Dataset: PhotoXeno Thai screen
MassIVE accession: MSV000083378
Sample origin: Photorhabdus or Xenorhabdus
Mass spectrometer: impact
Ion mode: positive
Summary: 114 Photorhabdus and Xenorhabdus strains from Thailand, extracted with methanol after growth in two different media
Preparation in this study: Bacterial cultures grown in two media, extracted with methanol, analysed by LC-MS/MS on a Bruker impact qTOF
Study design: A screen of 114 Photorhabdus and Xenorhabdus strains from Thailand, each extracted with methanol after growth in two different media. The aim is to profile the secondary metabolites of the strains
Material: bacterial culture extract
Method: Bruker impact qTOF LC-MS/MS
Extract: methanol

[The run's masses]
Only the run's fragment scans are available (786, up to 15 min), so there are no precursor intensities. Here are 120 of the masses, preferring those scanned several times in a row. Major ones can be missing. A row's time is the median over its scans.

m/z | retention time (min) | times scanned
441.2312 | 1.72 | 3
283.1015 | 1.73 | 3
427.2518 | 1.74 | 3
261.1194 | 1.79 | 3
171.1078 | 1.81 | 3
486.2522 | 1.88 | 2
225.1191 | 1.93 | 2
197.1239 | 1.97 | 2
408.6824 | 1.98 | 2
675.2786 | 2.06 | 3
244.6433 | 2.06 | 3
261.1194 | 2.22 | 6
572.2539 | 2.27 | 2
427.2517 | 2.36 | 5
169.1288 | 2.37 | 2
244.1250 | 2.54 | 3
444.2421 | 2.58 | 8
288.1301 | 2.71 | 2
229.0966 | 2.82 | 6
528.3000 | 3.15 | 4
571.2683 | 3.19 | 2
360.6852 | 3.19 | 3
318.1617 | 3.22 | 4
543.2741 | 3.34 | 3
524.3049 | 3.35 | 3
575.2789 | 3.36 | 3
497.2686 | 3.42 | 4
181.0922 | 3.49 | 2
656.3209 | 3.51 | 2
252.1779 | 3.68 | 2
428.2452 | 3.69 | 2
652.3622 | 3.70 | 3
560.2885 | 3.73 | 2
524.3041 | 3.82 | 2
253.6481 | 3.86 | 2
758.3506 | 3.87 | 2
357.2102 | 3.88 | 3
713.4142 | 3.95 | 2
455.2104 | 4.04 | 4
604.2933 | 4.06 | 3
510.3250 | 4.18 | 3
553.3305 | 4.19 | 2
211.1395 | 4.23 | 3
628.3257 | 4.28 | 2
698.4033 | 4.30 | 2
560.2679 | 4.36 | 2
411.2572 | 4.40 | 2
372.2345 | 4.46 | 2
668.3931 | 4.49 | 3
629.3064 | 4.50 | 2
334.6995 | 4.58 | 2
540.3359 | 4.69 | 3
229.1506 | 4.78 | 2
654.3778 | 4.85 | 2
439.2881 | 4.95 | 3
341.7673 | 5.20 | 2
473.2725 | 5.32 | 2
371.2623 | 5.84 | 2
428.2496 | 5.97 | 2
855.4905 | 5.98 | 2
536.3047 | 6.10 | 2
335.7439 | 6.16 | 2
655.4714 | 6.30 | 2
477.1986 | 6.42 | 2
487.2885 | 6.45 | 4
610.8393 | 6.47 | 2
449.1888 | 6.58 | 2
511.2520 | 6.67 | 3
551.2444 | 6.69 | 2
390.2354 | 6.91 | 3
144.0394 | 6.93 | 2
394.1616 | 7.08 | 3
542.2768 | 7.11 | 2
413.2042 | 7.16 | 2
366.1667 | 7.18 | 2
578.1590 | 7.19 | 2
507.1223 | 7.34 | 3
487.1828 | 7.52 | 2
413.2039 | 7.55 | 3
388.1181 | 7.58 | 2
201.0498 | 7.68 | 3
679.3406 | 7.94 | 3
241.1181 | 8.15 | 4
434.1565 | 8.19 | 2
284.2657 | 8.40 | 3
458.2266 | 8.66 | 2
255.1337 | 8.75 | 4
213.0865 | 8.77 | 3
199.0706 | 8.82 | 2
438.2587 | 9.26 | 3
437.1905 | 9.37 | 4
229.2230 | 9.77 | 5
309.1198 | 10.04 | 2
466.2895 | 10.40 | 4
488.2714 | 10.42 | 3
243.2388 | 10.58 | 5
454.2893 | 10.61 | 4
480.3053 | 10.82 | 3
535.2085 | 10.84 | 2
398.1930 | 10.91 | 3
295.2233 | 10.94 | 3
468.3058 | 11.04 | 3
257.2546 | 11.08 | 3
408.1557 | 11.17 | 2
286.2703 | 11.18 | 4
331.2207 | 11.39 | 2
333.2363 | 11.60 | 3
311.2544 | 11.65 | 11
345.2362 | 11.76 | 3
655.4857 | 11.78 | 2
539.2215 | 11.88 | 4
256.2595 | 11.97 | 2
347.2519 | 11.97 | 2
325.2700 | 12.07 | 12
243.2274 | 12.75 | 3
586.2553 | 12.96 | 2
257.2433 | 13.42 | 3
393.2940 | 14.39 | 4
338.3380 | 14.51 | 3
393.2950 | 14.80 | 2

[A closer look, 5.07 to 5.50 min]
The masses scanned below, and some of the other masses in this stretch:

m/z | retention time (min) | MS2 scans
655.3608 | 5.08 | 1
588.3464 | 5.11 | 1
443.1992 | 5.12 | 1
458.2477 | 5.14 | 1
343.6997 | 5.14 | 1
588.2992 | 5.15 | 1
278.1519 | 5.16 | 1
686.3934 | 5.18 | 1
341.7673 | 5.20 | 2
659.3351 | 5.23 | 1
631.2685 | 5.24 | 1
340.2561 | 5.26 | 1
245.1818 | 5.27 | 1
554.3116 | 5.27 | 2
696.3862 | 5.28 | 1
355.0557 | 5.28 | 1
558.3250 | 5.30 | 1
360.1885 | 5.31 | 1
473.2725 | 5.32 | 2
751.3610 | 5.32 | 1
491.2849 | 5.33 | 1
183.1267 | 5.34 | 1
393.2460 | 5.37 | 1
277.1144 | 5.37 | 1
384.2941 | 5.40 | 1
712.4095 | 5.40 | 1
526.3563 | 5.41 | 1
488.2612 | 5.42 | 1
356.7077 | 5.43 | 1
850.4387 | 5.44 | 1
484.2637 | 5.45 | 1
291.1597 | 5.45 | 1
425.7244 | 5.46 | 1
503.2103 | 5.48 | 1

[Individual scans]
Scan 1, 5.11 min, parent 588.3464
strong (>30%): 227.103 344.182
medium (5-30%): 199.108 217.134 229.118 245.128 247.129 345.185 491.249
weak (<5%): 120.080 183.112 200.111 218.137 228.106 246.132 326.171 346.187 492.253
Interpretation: Ion formula probably C29H46N7O6+. This scan alone may not settle the call. Estimated probability 0.71.
Peaks: 245.128: C14H17N2O2+; 217.134: C13H17N2O+; 199.108: C9H15N2O3+

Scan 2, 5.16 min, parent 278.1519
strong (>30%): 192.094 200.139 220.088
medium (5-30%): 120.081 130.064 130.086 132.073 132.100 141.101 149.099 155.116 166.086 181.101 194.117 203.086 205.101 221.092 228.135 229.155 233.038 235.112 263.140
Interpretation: Formula candidates: C11H24N3O3S+ 0.16. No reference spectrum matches.

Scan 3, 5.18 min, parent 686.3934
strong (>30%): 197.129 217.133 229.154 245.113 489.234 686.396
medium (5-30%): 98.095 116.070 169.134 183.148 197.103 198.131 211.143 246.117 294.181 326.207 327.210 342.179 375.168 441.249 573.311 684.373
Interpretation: [M+H]+ of C33H51N9O7; a weak lead is CCC(C)C(NC(=O)C1CCCN1C(=O)C(Cc1ccccc1)NC(=O)C1CCCN1C(=O)CNC(=O)C(N)CCCNC(=N)N)C(=O)O or something close to it. Estimated probability 0.56. Class: Polypeptides. This scan alone may not settle the call.
Peaks: 686.396: precursor; 489.234: C24H33N4O7+; 441.249: C24H33N4O4+; 229.154: C11H21N2O3+; 217.133: C13H17N2O+; 211.143: C11H19N2O2+; 197.129: C10H17N2O2+; 183.148: C10H19N2O+; 169.134: C9H17N2O+; 116.070: C5H10NO2+; 98.095: C6H12N+

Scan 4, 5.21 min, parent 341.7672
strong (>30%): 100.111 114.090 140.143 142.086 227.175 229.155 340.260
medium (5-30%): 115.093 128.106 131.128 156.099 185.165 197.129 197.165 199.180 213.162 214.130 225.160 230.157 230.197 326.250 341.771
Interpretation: Fragments with one fitting formula: 140.143 C9H18N+, 131.128 C5H15N4+, 100.111 C6H14N+. Formula: undetermined. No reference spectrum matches.

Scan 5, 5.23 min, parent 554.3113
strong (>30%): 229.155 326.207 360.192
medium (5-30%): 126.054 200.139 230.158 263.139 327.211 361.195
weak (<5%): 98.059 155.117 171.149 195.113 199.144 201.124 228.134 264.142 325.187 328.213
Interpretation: Likely formula C26H43N5O8 ([M+H]+, ion C26H44N5O8+). This scan alone may not settle the call. Estimated probability 0.85.
Candidates for C26H43N5O8 [M+H]+, with the chance of each: 0.07 CCC(C)C(NC(=O)C1CCCN1C(=O)C1CCCN1C(=O)C(NC(=O)C(N)CC(=O)O)C(C)CC)C(=O)O (in silico); 0.03 CCC(C)C(NC(=O)C(N)CC(=O)O)C(=O)N1CCCC1C(=O)N1CCCC1C(=O)NC(CC(C)C)C(=O)O (in silico); 0.90 not listed
Peaks: 229.155: C11H21N2O3+; 200.139: C9H18N3O2+; 195.113: C10H15N2O2+; 126.054: C6H8NO2+

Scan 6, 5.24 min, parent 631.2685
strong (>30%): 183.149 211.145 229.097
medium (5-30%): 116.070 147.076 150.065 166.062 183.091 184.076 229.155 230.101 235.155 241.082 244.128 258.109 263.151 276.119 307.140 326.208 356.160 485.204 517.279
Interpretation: Fragments with one fitting formula: 116.070 C5H10NO2+. Formula: undetermined. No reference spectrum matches.

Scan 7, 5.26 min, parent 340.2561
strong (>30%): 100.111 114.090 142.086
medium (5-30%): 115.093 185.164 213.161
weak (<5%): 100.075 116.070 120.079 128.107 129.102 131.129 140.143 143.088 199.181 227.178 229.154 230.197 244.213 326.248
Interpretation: Fragments with one fitting formula: 100.111 C6H14N+. Formula candidates: C18H34N3O3+ 0.23. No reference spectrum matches.

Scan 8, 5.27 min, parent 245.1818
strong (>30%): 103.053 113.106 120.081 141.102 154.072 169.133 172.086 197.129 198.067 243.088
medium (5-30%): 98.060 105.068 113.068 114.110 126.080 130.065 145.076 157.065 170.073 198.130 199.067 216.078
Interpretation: Formula: undetermined. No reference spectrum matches.

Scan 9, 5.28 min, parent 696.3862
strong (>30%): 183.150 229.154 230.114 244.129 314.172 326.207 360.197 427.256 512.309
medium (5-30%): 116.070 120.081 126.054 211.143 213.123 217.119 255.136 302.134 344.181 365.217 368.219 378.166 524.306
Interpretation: Fragments with one fitting formula: 116.070 C5H10NO2+. Formula: undetermined. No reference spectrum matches.

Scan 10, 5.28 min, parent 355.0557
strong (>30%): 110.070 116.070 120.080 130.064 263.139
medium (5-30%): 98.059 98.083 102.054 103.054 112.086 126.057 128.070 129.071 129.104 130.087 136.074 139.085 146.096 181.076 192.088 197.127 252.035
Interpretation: Fragments with one fitting formula: 116.070 C5H10NO2+, 102.054 C4H8NO2+. Formula: undetermined. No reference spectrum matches.

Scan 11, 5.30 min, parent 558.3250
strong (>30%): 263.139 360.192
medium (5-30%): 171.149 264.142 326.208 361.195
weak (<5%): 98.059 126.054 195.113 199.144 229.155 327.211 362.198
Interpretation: [M+H]+ of C29H43N5O6; a weak lead is CC(C)C(N)C(=O)NC(C(=O)N1CCCC1C(=O)N1CCCC1C(=O)NC(Cc1ccccc1)C(=O)O)C(C)C or something close to it. Estimated probability 0.70.
Peaks: 360.192: C19H26N3O4+; 199.144: C10H19N2O2+; 171.149: C9H19N2O+; 126.054: C6H8NO2+

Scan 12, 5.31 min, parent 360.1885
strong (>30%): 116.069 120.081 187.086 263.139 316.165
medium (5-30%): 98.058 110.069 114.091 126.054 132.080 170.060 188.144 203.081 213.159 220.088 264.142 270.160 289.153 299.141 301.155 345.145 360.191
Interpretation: Reads as metal adduct ion. Estimated probability 0.51.

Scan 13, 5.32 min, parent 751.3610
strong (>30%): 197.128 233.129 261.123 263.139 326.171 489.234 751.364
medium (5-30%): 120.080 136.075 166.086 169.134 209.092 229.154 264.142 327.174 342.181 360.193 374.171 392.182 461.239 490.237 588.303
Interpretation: Likely CC(C)C(NC(=O)C1CCCN1C(=O)C(N)Cc1ccc(O)cc1)C(=O)NC(CCC(=O)O)C(=O)N1CCCC1C(=O)NC(Cc1ccccc1)C(=O)O or a close isomer (C38H50N6O10, [M+H]+). Estimated probability 0.78.
Peaks: 751.364: precursor; 229.154: C11H21N2O3+; 209.092: C10H13N2O3+; 197.128: C10H17N2O2+; 169.134: C9H17N2O+; 166.086: C9H12NO2+; 136.075: C8H10NO+

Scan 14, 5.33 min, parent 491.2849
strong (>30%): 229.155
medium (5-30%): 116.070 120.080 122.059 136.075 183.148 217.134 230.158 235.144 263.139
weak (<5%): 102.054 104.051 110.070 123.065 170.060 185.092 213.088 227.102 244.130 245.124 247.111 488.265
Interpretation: Likely formula C25H38N4O6 ([M+H]+, ion C25H39N4O6+). Estimated probability 0.76.
Peaks: 247.111: C18H15O+; 217.134: C13H17N2O+; 183.148: C10H19N2O+; 136.075: C8H10NO+; 122.059: C7H8NO+; 116.070: C5H10NO2+

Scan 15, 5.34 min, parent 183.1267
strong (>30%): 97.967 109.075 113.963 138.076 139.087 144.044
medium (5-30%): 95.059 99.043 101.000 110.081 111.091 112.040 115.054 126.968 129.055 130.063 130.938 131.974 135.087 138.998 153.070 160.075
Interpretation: Fragments with one fitting formula: 112.040 C5H6NO2+. Formula: undetermined. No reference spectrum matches.

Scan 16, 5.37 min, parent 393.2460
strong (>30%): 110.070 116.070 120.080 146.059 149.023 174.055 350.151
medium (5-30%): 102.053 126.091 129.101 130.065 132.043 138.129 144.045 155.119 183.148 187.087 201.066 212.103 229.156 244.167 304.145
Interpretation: Fragments with one fitting formula: 116.070 C5H10NO2+, 102.053 C4H8NO2+. Formula: undetermined. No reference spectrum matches.

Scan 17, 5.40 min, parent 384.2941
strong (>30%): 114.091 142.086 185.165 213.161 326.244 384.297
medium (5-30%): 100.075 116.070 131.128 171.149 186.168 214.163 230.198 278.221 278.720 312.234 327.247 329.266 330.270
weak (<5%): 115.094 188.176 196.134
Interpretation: Fragments with one fitting formula: 131.128 C5H15N4+, 116.070 C5H10NO2+. Formula candidates: C19H38N5O3+ 0.12. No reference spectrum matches.

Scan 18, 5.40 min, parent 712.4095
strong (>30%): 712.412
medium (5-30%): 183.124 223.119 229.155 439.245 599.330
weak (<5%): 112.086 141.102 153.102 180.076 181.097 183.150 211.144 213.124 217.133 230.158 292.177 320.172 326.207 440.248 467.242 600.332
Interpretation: Ion formula probably C35H54N9O7+. Estimated probability 0.64.
Peaks: 712.412: precursor; 217.133: C13H17N2O+; 211.144: C11H19N2O2+; 183.150: C10H19N2O+; 181.097: C9H13N2O2+; 180.076: C8H10N3O2+; 153.102: C8H13N2O+; 141.102: C7H13N2O+; 112.086: C5H10N3+

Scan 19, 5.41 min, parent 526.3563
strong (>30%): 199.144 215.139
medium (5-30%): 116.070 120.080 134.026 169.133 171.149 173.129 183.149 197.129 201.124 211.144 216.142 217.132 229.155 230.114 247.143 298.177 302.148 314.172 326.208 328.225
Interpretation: Likely formula C26H47N5O6 ([M+H]+, ion C26H48N5O6+). Estimated probability 0.75.
Peaks: 328.225: C16H30N3O4+; 326.208: C16H28N3O4+; 314.172: C14H24N3O5+; 298.177: C14H24N3O4+; 247.143: C14H19N2O2+; 217.132: C13H17N2O+; 215.139: C10H19N2O3+; 211.144: C11H19N2O2+; 201.124: C9H17N2O3+; 199.144: C10H19N2O2+; 183.149: C10H19N2O+; 173.129: C8H17N2O2+; 171.149: C9H19N2O+; 169.133: C9H17N2O+; 116.070: C5H10NO2+

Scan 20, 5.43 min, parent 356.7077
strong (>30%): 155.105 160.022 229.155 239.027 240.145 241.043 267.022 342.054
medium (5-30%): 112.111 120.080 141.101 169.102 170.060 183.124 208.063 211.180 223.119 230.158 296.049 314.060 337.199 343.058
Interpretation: Fragments with one fitting formula: 112.111 C7H14N+. Formula: undetermined. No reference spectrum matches.

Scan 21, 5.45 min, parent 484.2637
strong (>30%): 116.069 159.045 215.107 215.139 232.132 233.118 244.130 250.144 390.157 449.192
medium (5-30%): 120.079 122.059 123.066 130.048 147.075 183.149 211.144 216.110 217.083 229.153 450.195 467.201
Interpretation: Fragments with one fitting formula: 116.069 C5H10NO2+. Formula: undetermined. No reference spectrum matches.

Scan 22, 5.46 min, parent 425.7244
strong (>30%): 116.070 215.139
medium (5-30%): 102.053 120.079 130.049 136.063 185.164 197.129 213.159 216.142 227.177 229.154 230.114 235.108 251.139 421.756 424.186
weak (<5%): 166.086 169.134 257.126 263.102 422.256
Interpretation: Fragments with one fitting formula: 116.070 C5H10NO2+, 102.053 C4H8NO2+. Formula: undetermined. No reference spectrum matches.

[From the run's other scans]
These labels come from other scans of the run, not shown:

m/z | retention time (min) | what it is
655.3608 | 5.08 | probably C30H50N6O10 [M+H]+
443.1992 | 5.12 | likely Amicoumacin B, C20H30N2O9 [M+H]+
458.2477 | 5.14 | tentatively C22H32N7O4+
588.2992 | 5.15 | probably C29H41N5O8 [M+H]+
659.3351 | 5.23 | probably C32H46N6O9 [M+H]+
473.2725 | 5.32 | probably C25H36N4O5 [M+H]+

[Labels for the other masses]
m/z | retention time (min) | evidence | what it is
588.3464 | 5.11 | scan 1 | tentatively C29H46N7O6+
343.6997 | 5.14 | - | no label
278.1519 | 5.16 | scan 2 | no label
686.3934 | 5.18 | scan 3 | tentatively CCC(C)C(NC(=O)C1CCCN1C(=O)C(Cc1ccccc1)NC(=O)C1CCCN1C(=O)CNC(=O)C(N)CCCNC(=N)N)C(=O)O or an isomer, C33H51N9O7 [M+H]+
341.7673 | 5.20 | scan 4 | no label
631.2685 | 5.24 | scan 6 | no label
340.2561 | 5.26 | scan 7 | no label
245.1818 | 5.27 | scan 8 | no label
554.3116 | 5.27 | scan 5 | probably C26H43N5O8 [M+H]+
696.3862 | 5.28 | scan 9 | no label
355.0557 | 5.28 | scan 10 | no label
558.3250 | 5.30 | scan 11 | tentatively CC(C)C(N)C(=O)NC(C(=O)N1CCCC1C(=O)N1CCCC1C(=O)NC(Cc1ccccc1)C(=O)O)C(C)C or an isomer, C29H43N5O6 [M+H]+
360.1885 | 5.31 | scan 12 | probably a metal adduct ion
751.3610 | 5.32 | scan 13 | likely CC(C)C(NC(=O)C1CCCN1C(=O)C(N)Cc1ccc(O)cc1)C(=O)NC(CCC(=O)O)C(=O)N1CCCC1C(=O)NC(Cc1ccccc1)C(=O)O or an isomer, C38H50N6O10 [M+H]+
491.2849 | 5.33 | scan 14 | probably C25H38N4O6 [M+H]+
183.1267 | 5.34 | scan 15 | no label
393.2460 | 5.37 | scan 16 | no label
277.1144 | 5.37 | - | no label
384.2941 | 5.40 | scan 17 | no label
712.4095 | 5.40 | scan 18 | tentatively C35H54N9O7+
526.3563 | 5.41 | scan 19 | probably C26H47N5O6 [M+H]+
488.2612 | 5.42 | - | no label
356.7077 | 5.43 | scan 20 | no label
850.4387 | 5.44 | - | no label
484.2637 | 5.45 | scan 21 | no label
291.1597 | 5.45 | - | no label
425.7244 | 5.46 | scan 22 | no label
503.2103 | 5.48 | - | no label